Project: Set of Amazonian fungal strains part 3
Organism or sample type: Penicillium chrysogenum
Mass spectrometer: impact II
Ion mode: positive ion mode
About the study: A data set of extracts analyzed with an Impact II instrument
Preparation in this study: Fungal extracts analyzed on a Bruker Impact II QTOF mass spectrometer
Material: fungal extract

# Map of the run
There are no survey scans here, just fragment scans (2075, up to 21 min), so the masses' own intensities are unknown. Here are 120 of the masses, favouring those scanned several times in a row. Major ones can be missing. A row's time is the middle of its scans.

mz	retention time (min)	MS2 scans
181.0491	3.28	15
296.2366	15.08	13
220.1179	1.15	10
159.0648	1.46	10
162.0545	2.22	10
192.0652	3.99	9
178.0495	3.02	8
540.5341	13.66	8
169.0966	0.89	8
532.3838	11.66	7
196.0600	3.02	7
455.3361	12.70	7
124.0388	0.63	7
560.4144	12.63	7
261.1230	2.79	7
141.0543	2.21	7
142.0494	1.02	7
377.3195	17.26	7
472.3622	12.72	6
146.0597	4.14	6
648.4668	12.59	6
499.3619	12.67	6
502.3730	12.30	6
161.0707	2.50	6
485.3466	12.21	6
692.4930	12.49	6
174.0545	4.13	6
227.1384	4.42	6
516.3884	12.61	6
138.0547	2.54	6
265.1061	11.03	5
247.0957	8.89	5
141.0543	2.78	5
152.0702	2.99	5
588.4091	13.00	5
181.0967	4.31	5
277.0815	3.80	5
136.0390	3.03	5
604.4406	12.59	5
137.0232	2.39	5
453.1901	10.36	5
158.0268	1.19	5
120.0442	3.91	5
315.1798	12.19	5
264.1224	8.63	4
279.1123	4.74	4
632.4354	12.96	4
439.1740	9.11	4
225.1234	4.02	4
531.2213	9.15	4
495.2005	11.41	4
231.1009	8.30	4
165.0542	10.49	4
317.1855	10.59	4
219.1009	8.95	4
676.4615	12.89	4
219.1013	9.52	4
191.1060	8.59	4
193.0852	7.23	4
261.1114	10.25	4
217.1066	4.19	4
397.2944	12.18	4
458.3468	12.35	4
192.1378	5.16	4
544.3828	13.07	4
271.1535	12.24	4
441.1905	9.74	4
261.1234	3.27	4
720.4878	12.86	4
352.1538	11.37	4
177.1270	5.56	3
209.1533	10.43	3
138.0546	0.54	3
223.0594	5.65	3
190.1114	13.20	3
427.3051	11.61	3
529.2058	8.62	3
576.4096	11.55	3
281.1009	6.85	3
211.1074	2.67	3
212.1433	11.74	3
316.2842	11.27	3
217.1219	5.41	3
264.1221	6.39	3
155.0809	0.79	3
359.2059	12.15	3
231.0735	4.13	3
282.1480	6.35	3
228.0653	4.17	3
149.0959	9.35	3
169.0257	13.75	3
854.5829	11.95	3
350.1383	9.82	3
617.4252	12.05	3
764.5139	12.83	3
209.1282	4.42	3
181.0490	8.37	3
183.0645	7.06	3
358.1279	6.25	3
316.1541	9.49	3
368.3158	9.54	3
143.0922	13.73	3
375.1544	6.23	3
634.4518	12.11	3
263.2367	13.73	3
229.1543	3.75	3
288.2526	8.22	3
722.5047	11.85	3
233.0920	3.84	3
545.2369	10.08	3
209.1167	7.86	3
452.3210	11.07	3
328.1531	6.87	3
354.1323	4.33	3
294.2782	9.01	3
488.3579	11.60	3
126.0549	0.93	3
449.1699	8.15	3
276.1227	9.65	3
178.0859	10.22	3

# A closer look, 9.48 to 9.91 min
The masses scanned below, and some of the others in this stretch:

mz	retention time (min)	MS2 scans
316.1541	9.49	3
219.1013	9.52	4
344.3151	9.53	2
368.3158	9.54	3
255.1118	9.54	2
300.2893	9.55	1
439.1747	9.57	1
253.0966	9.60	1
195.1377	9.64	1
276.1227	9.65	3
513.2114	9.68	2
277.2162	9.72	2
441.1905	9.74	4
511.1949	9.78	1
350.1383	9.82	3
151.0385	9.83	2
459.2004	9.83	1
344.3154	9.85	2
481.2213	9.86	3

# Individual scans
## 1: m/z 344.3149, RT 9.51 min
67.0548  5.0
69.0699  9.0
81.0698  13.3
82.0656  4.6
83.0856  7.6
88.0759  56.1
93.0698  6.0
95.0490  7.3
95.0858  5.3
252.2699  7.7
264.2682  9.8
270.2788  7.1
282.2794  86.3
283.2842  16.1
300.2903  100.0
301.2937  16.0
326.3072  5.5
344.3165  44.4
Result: Ion C20H42NO3+, likely [M+H]+ of C20H41NO3; structure open. (p = 0.70).
Ranked candidates for C20H41NO3 [M+H]+:
- 4-(hydroxymethyl)-2-methyl-6-tetradecyl-1,3-oxazinan-5-ol, CCCCCCCCCCCCCCC1OC(C)NC(CO)C1O 0.10
- not listed 0.90
Peak assignments:
- 67.0548 = C5H7+
- 69.0699 = C5H9+
- 81.0698 = C6H9+
- 82.0656 = C5H8N+
- 83.0856 = C6H11+
- 88.0759 = C4H10NO+
- 93.0698 = C7H9+
- 95.0490 = C6H7O+
- 95.0858 = C7H11+
- 252.2699 = C17H34N+
- 264.2682 = C18H34N+
- 270.2788 = C17H36NO+
- 282.2794 = C18H36NO+
- 300.2903 = C18H38NO2+
- 326.3072 = C20H40NO2+
- 344.3165 = C20H42NO3+ (precursor)

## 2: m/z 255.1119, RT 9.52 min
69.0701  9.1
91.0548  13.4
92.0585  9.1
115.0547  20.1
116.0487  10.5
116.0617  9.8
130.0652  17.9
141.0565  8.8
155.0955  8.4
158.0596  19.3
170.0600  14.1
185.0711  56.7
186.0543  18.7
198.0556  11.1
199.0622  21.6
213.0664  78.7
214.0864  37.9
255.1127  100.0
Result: Best ion formula, uncertain: C15H15N2O2+. (p = 0.83).
Peak assignments:
- 69.0701 = C5H9+
- 91.0548 = C7H7+
- 115.0547 = C9H7+
- 116.0487 = C8H6N+
- 116.0617 = C9H8+•
- 130.0652 = C9H8N+
- 141.0565 = C10H7N+•
- 158.0596 = C10H8NO+
- 170.0600 = C11H8NO+
- 185.0711 = C11H9N2O+
- 186.0543 = C11H8NO2+
- 198.0556 = C12H8NO2+
- 199.0622 = C12H9NO2+•
- 213.0664 = C12H9N2O2+
- 214.0864 = C13H12NO2+
- 255.1127 = C15H15N2O2+ (precursor)

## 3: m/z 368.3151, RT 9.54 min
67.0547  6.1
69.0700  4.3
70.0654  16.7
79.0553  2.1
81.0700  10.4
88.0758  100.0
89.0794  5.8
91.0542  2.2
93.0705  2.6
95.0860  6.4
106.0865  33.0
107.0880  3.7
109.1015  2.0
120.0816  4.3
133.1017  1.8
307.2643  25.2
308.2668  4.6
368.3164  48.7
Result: A weak lead: FA 18:2 amide of diethanolamine, C22H41NO3, [M+H]+. (p = 0.67).
Peak assignments:
- 67.0547 = C5H7+
- 69.0700 = C5H9+
- 70.0654 = C4H8N+
- 81.0700 = C6H9+
- 88.0758 = C4H10NO+
- 95.0860 = C7H11+
- 106.0865 = C4H12NO2+
- 120.0816 = C8H10N+
- 307.2643 = C20H35O2+
- 368.3164 = C22H42NO3+ (precursor)

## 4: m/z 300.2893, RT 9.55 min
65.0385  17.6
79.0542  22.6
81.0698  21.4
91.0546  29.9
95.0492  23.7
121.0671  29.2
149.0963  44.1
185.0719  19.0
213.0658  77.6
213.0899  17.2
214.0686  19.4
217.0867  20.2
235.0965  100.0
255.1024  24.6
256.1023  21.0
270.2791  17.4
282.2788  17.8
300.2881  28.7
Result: Best ion formula, uncertain: C18H38NO2+. Some main peaks are unassigned, so the spectrum may be mixed.

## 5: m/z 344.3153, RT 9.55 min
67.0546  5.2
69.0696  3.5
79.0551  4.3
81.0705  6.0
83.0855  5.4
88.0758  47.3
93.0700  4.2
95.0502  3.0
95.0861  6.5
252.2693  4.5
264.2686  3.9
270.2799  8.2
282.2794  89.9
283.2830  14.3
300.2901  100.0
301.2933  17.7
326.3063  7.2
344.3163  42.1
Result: Ion C20H42NO3+, likely [M+H]+ of C20H41NO3; structure open. (p = 0.72).
Ranked candidates for C20H41NO3 [M+H]+:
- 4-(hydroxymethyl)-2-methyl-6-tetradecyl-1,3-oxazinan-5-ol, CCCCCCCCCCCCCCC1OC(C)NC(CO)C1O 0.10
- not listed 0.90
Peak assignments:
- 67.0546 = C5H7+
- 79.0551 = C6H7+
- 81.0705 = C6H9+
- 83.0855 = C6H11+
- 88.0758 = C4H10NO+
- 93.0700 = C7H9+
- 95.0861 = C7H11+
- 252.2693 = C17H34N+
- 270.2799 = C17H36NO+
- 282.2794 = C18H36NO+
- 300.2901 = C18H38NO2+
- 326.3063 = C20H40NO2+
- 344.3163 = C20H42NO3+ (precursor)

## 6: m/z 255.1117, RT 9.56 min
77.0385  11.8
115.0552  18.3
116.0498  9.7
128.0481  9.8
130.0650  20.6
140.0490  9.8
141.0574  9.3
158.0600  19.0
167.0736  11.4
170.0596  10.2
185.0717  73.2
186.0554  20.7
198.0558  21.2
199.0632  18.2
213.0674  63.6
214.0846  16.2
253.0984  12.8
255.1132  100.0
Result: Ion C15H15N2O2+, likely [M+H]+ of C15H14N2O2; structure open. (p = 0.91).
Ranked candidates for C15H14N2O2 [M+H]+:
- CC(C)Nc1cc2nc3ccccc3oc-2cc1=O (in silico) 0.13
- CC1CN1C1=CC(=O)c2c(cc3n2CC2CC32)C1=O 0.04
- CCCNc1cc2nc3ccccc3oc-2cc1=O (in silico) 0.03
- not listed 0.80
Peak assignments:
- 77.0385 = C6H5+
- 115.0552 = C9H7+
- 116.0498 = C8H6N+
- 130.0650 = C9H8N+
- 140.0490 = C10H6N+
- 141.0574 = C10H7N+•
- 158.0600 = C10H8NO+
- 167.0736 = C12H9N+•
- 170.0596 = C11H8NO+
- 185.0717 = C11H9N2O+
- 186.0554 = C11H8NO2+
- 198.0558 = C12H8NO2+
- 199.0632 = C12H9NO2+•
- 255.1132 = C15H15N2O2+ (precursor)

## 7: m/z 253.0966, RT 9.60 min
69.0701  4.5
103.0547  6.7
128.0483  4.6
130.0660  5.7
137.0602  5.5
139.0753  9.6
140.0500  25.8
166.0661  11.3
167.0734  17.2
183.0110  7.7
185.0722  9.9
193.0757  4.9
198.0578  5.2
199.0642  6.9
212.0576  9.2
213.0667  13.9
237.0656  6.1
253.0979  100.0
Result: Ion C15H13N2O2+, likely [M+H]+ of C15H12N2O2; structure open. (p = 0.79).
Peak assignments:
- 103.0547 = C8H7+
- 130.0660 = C9H8N+
- 137.0602 = C8H9O2+
- 140.0500 = C10H6N+
- 166.0661 = C12H8N+
- 167.0734 = C12H9N+•
- 185.0722 = C11H9N2O+
- 193.0757 = C13H9N2+
- 199.0642 = C12H9NO2+•
- 212.0576 = C12H8N2O2+•
- 213.0667 = C12H9N2O2+
- 237.0656 = C14H9N2O2+
- 253.0979 = C15H13N2O2+ (precursor)

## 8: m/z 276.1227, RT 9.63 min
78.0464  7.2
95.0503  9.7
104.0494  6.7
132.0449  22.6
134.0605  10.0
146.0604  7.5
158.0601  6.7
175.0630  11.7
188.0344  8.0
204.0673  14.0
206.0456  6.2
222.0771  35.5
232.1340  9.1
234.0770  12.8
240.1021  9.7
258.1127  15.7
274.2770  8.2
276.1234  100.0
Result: Ion C15H18NO4+, likely [M+H]+ of C15H17NO4; structure open. (p = 0.81).
Peak assignments:
- 78.0464 = C6H6+•
- 104.0494 = C7H6N+
- 132.0449 = C8H6NO+
- 134.0605 = C8H8NO+
- 146.0604 = C9H8NO+
- 158.0601 = C10H8NO+
- 175.0630 = C10H9NO2+•
- 188.0344 = C10H6NO3+
- 206.0456 = C10H8NO4+
- 222.0771 = C11H12NO4+
- 232.1340 = C14H18NO2+
- 234.0770 = C12H12NO4+
- 240.1021 = C15H14NO2+
- 258.1127 = C15H16NO3+
- 276.1234 = C15H18NO4+ (precursor)

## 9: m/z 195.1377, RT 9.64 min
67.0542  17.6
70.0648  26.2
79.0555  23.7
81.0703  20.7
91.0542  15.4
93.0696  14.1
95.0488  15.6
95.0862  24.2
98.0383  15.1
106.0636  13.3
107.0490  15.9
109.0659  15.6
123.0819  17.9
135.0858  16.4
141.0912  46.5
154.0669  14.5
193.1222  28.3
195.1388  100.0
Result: By mass alone: 95.0862 C7H11+, 93.0696 C7H9+, 91.0542 C7H7+, 81.0703 C6H9+, 67.0542 C5H7+. Often a marker: 91.0542 (benzyl or tropylium); isomers are possible. No confident formula. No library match.

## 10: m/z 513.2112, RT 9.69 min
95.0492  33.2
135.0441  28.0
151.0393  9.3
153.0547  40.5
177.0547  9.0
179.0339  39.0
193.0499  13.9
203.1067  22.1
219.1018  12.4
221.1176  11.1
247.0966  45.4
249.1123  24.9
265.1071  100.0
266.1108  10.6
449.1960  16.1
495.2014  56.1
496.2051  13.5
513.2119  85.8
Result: Ion C28H33O9+, likely [M+H]+ of C28H32O9; structure open. (p = 0.81).
Peak assignments:
- 95.0492 = C6H7O+
- 135.0441 = C8H7O2+
- 151.0393 = C8H7O3+
- 153.0547 = C8H9O3+
- 177.0547 = C10H9O3+
- 179.0339 = C9H7O4+
- 193.0499 = C10H9O4+
- 203.1067 = C13H15O2+
- 219.1018 = C13H15O3+
- 221.1176 = C13H17O3+
- 247.0966 = C14H15O4+
- 249.1123 = C14H17O4+
- 265.1071 = C14H17O5+
- 449.1960 = C27H29O6+
- 495.2014 = C28H31O8+
- 513.2119 = C28H33O9+ (precursor)

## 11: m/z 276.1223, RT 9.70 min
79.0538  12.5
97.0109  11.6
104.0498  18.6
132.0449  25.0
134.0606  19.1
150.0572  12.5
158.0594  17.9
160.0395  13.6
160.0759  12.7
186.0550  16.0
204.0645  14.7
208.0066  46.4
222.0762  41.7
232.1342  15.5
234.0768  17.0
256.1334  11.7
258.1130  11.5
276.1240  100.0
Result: Ion C15H18NO4+, likely [M+H]+ of C15H17NO4; structure open. (p = 0.86).
Ranked candidates for C15H17NO4 [M+H]+:
- Ribaline, Cn1c2c(c(=O)c3cc(O)ccc31)CC(C(C)(C)O)O2 0.15
- Cn1c(=O)c2c(c3cc(O)ccc31)OC(C(C)(C)O)C2 0.04
- Cn1c2c(c(=O)c3cc(O)ccc31)CC(O)C(C)(C)O2 0.04
- not listed 0.77
Peak assignments:
- 79.0538 = C6H7+
- 104.0498 = C7H6N+
- 132.0449 = C8H6NO+
- 134.0606 = C8H8NO+
- 158.0594 = C10H8NO+
- 160.0395 = C9H6NO2+
- 160.0759 = C10H10NO+
- 186.0550 = C11H8NO2+
- 204.0645 = C11H10NO3+
- 222.0762 = C11H12NO4+
- 232.1342 = C14H18NO2+
- 234.0768 = C12H12NO4+
- 258.1130 = C15H16NO3+
- 276.1240 = C15H18NO4+ (precursor)

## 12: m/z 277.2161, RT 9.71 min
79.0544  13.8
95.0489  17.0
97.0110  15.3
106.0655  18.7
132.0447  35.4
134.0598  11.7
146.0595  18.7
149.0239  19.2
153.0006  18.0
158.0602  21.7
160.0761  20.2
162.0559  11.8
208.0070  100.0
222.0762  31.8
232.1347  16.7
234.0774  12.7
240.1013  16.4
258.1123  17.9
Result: By mass alone: 79.0544 C6H7+. No confident formula. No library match.

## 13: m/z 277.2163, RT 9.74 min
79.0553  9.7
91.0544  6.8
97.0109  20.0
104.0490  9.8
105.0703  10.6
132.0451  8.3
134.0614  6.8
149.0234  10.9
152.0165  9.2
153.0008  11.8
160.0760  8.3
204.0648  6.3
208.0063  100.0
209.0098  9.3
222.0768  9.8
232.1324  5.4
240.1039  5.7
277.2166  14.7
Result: By mass alone: 105.0703 C8H9+, 91.0544 C7H7+, 79.0553 C6H7+. No confident formula. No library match.

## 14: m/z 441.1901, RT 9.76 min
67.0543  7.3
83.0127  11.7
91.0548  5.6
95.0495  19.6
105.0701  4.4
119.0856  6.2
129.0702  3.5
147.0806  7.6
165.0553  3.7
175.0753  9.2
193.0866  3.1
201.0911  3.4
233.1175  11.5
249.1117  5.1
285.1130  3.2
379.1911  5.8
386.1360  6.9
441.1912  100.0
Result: Formula candidates: C25H29O7+ 0.80; C26H25N4O3+ 0.16. The first would be C25H28O7 as [M+H]+. If C25H29O7+: assigned ions: 379.1911 C24H27O4+, 285.1130 C17H17O4+, 249.1117 C14H17O4+, 233.1175 C14H17O3+, 201.0911 C13H13O2+, 193.0866 C11H13O3+, 175.0753 C11H11O2+, 165.0553 C9H9O3+, 147.0806 C10H11O+, 129.0702 C10H9+, 119.0856 C9H11+, 105.0701 C8H9+, 95.0495 C6H7O+, 91.0548 C7H7+, 83.0127 C4H3O2+, 67.0543 C5H7+. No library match.

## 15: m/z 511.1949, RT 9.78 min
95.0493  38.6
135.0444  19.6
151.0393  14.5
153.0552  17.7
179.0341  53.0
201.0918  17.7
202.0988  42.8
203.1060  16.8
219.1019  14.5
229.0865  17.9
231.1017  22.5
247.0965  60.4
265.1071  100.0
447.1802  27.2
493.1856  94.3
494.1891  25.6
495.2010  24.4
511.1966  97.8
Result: Ion C28H31O9+, likely [M+H]+ of C28H30O9; structure open. (p = 0.82).
Ranked candidates for C28H30O9 [M+H]+:
- Physalin B, CC12C(=O)C=CCC1=CCC1C2CCC2(O)C(=O)OC3(C)C4CC5(C)C(COC16OC23C5C6=O)C(=O)O4 0.38
- Physalin C, C=C1C(=O)OC2CC1(C)C1C(=O)C3(O)OC14C(O)(CCC1C3CC=C3CC=CC(=O)C31C)C(=O)OC24C 0.12
- not listed 0.50
Peak assignments:
- 95.0493 = C6H7O+
- 135.0444 = C8H7O2+
- 151.0393 = C8H7O3+
- 153.0552 = C8H9O3+
- 179.0341 = C9H7O4+
- 201.0918 = C13H13O2+
- 202.0988 = C13H14O2+•
- 203.1060 = C13H15O2+
- 219.1019 = C13H15O3+
- 229.0865 = C14H13O3+
- 231.1017 = C14H15O3+
- 247.0965 = C14H15O4+
- 265.1071 = C14H17O5+
- 447.1802 = C27H27O6+
- 493.1856 = C28H29O8+
- 511.1966 = C28H31O9+ (precursor)

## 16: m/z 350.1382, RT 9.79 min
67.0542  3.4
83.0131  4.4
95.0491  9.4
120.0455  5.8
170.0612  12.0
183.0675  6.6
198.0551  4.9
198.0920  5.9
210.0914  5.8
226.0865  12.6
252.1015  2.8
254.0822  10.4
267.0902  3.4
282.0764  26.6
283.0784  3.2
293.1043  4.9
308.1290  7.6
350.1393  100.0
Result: Losses from the precursor: C2H2O to 308.1290, C5H8 to 282.0764. Formula candidates: C21H20NO4+ 0.85. If C21H20NO4+: peaks explained: 308.1290 C19H18NO3+, 282.0764 C16H12NO4+, 254.0822 C15H12NO3+, 252.1015 C16H14NO2+, 226.0865 C14H12NO2+, 210.0914 C14H12NO+, 198.0920 C13H12NO+, 198.0551 C12H8NO2+, 170.0612 C11H8NO+, 95.0491 C6H7O+, 83.0131 C4H3O2+, 67.0542 C5H7+. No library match.

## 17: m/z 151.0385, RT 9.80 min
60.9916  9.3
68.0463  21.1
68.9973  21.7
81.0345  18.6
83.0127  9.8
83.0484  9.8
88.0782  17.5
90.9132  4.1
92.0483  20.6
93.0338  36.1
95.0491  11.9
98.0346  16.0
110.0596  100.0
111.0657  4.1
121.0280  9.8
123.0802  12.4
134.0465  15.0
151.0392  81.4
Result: Best ion formula, uncertain: C8H7O3+. Some main peaks are unassigned, so the spectrum may be mixed.

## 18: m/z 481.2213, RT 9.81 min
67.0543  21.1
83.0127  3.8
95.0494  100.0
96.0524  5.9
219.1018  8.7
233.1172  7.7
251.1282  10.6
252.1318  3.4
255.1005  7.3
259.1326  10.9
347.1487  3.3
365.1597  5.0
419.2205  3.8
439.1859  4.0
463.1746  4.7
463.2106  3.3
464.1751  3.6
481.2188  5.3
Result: Formula candidates: C28H33O7+ 0.89. If C28H33O7+: assigned ions: 365.1597 C19H25O7+, 259.1326 C16H19O3+, 255.1005 C16H15O3+, 251.1282 C14H19O4+, 233.1172 C14H17O3+, 219.1018 C13H15O3+, 95.0494 C6H7O+, 67.0543 C5H7+. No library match.

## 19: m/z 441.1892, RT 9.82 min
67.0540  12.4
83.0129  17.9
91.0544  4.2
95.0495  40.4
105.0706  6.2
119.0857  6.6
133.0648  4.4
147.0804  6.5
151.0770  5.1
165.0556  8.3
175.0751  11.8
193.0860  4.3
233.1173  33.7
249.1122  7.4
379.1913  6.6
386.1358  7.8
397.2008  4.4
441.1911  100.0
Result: Losses from the precursor: CO2 to 397.2008. Formula candidates: C25H29O7+ 0.82. If C25H29O7+: peaks explained: 397.2008 C24H29O5+, 379.1913 C24H27O4+, 249.1122 C14H17O4+, 233.1173 C14H17O3+, 193.0860 C11H13O3+, 175.0751 C11H11O2+, 165.0556 C9H9O3+, 147.0804 C10H11O+, 133.0648 C9H9O+, 119.0857 C9H11+, 105.0706 C8H9+, 95.0495 C6H7O+, 91.0544 C7H7+, 83.0129 C4H3O2+, 67.0540 C5H7+. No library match.

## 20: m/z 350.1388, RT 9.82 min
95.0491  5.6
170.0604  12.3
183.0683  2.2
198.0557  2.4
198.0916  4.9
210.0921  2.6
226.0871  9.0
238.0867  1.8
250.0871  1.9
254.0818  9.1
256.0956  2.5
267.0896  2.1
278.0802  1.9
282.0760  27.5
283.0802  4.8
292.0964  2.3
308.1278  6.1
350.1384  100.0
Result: Formula candidates: C21H20NO4+ 0.46; C18H21FNO5+ 0.33. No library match.

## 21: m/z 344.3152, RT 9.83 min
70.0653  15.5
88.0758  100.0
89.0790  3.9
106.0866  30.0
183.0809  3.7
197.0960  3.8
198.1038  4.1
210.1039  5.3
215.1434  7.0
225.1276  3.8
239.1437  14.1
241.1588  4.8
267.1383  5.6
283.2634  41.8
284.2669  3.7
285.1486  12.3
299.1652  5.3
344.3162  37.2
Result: Ion C20H42NO3+, likely [M+H]+ of C20H41NO3; structure open. (p = 0.90). Class: Fatty Acyls. A better scan would help confirm this.
Ranked candidates for C20H41NO3 [M+H]+:
- N,N-bis(2-hydroxyethyl)hexadecanamide, CCCCCCCCCCCCCCCC(=O)N(CCO)CCO 0.39
- not listed 0.61
Peak assignments:
- 70.0653 = C4H8N+
- 88.0758 = C4H10NO+
- 106.0866 = C4H12NO2+
- 283.2634 = C18H35O2+
- 344.3162 = C20H42NO3+ (precursor)

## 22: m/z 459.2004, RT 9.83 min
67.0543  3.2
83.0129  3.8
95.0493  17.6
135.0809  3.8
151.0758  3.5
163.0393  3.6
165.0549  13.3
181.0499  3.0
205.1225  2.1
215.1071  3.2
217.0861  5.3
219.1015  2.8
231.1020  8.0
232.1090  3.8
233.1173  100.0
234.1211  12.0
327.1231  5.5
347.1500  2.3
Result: Best ion formula, uncertain: C25H31O8+. (p = 0.58).
Peak assignments:
- 95.0493 = C6H7O+
- 165.0549 = C9H9O3+
- 217.0861 = C13H13O3+
- 231.1020 = C14H15O3+
- 233.1173 = C14H17O3+
- 327.1231 = C19H19O5+

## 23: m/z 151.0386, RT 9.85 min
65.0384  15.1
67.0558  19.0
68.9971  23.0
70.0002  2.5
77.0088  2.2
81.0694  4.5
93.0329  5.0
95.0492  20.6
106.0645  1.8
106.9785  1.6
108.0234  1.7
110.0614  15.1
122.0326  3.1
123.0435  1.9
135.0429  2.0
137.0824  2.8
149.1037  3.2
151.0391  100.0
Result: Ion C8H7O3+, likely [M+H]+ of C8H6O3; structure open. (p = 0.72).
Ranked candidates for C8H6O3 [M+H]+:
- 5H-pyrano[4,3-b]pyran-2-one, O=c1ccc2c(o1)C=COC2 0.12
- 3-(3-oxoprop-1-enyl)furan-2-carbaldehyde, O=CC=Cc1ccoc1C=O 0.08
- 2-oxo-2-(6-oxocyclohexa-2,4-dien-1-yl)acetaldehyde, O=CC(=O)C1C=CC=CC1=O 0.07
- not listed 0.73
Peak assignments:
- 65.0384 = C5H5+
- 68.9971 = C3HO2+
- 93.0329 = C6H5O+
- 95.0492 = C6H7O+
- 123.0435 = C7H7O2+
- 151.0391 = C8H7O3+ (precursor)

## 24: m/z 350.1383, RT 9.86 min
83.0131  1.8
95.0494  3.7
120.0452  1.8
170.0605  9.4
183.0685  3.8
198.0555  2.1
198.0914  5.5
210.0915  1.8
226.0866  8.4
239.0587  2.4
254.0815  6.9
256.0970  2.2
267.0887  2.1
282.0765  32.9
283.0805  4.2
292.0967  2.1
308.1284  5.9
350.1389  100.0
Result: Losses from the precursor: C2H2O to 308.1284, C5H8 to 282.0765. Formula candidates: C21H20NO4+ 0.85. If C21H20NO4+: fragment formulas: 308.1284 C19H18NO3+, 292.0967 C18H14NO3+, 282.0765 C16H12NO4+, 256.0970 C15H14NO3+, 254.0815 C15H12NO3+, 226.0866 C14H12NO2+, 210.0915 C14H12NO+, 198.0914 C13H12NO+, 198.0555 C12H8NO2+, 170.0605 C11H8NO+, 120.0452 C7H6NO+, 95.0494 C6H7O+, 83.0131 C4H3O2+. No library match.

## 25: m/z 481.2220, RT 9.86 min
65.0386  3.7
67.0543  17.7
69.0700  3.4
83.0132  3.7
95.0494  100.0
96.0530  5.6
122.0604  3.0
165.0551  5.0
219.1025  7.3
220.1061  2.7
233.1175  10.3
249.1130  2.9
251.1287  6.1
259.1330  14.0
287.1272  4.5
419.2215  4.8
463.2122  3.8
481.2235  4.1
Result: The ion is C28H33O7+. (p = 1.00).
Ranked candidates for C28H32O7 [M+H]+:
- CC=CC=CC(=O)C12C(=O)C(C)=C(O)C(C)(O)C1C1C(=C(O)C=CC=CC)C(=O)C2(C)C(=O)C1C (in silico) 0.08
- CC=CC=CC(=O)C12C(=O)C(C)=CC(C)(O)C1C1C(=C(O)C=CC=CC)C(=O)C2(C)C(=O)C1(C)O 0.06
- not listed 0.86
Peak assignments:
- 67.0543 = C5H7+
- 95.0494 = C6H7O+
- 165.0551 = C9H9O3+
- 219.1025 = C13H15O3+
- 233.1175 = C14H17O3+
- 251.1287 = C14H19O4+
- 259.1330 = C16H19O3+
- 287.1272 = C17H19O4+
- 419.2215 = C27H31O4+
- 481.2235 = C28H33O7+ (precursor)

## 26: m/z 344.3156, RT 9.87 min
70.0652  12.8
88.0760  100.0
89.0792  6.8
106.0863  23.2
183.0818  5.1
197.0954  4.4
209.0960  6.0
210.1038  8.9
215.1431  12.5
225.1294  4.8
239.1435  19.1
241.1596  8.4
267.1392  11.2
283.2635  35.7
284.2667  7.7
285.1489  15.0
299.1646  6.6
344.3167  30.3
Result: Ion C20H42NO3+, likely [M+H]+ of C20H41NO3; structure open. (p = 0.98). Class: Fatty Acyls.
Ranked candidates for C20H41NO3 [M+H]+:
- N,N-bis(2-hydroxyethyl)hexadecanamide, CCCCCCCCCCCCCCCC(=O)N(CCO)CCO 0.44
- not listed 0.56
Peak assignments:
- 70.0652 = C4H8N+
- 88.0760 = C4H10NO+
- 106.0863 = C4H12NO2+
- 283.2635 = C18H35O2+
- 344.3167 = C20H42NO3+ (precursor)

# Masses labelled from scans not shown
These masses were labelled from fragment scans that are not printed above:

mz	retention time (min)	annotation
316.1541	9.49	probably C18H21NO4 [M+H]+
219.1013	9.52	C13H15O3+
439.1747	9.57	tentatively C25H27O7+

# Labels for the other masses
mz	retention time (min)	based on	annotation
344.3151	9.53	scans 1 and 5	probably C20H41NO3 [M+H]+
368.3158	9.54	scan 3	tentatively FA 18:2 amide of diethanolamine, C22H41NO3 [M+H]+, usually a lab contaminant
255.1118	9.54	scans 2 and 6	probably C15H14N2O2 [M+H]+
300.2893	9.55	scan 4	tentatively C18H38NO2+ (the spectrum may be mixed)
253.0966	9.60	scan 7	probably C15H12N2O2 [M+H]+
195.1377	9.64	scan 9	unknown
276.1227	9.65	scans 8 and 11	probably C15H17NO4 [M+H]+
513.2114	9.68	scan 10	probably C28H32O9 [M+H]+
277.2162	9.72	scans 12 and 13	unknown
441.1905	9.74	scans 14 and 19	unknown
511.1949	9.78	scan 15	probably C28H30O9 [M+H]+
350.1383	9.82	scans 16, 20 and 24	unknown
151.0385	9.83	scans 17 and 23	probably C8H6O3 [M+H]+
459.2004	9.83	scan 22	tentatively C25H31O8+
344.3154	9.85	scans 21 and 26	probably C20H41NO3 [M+H]+
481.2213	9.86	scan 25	C28H33O7+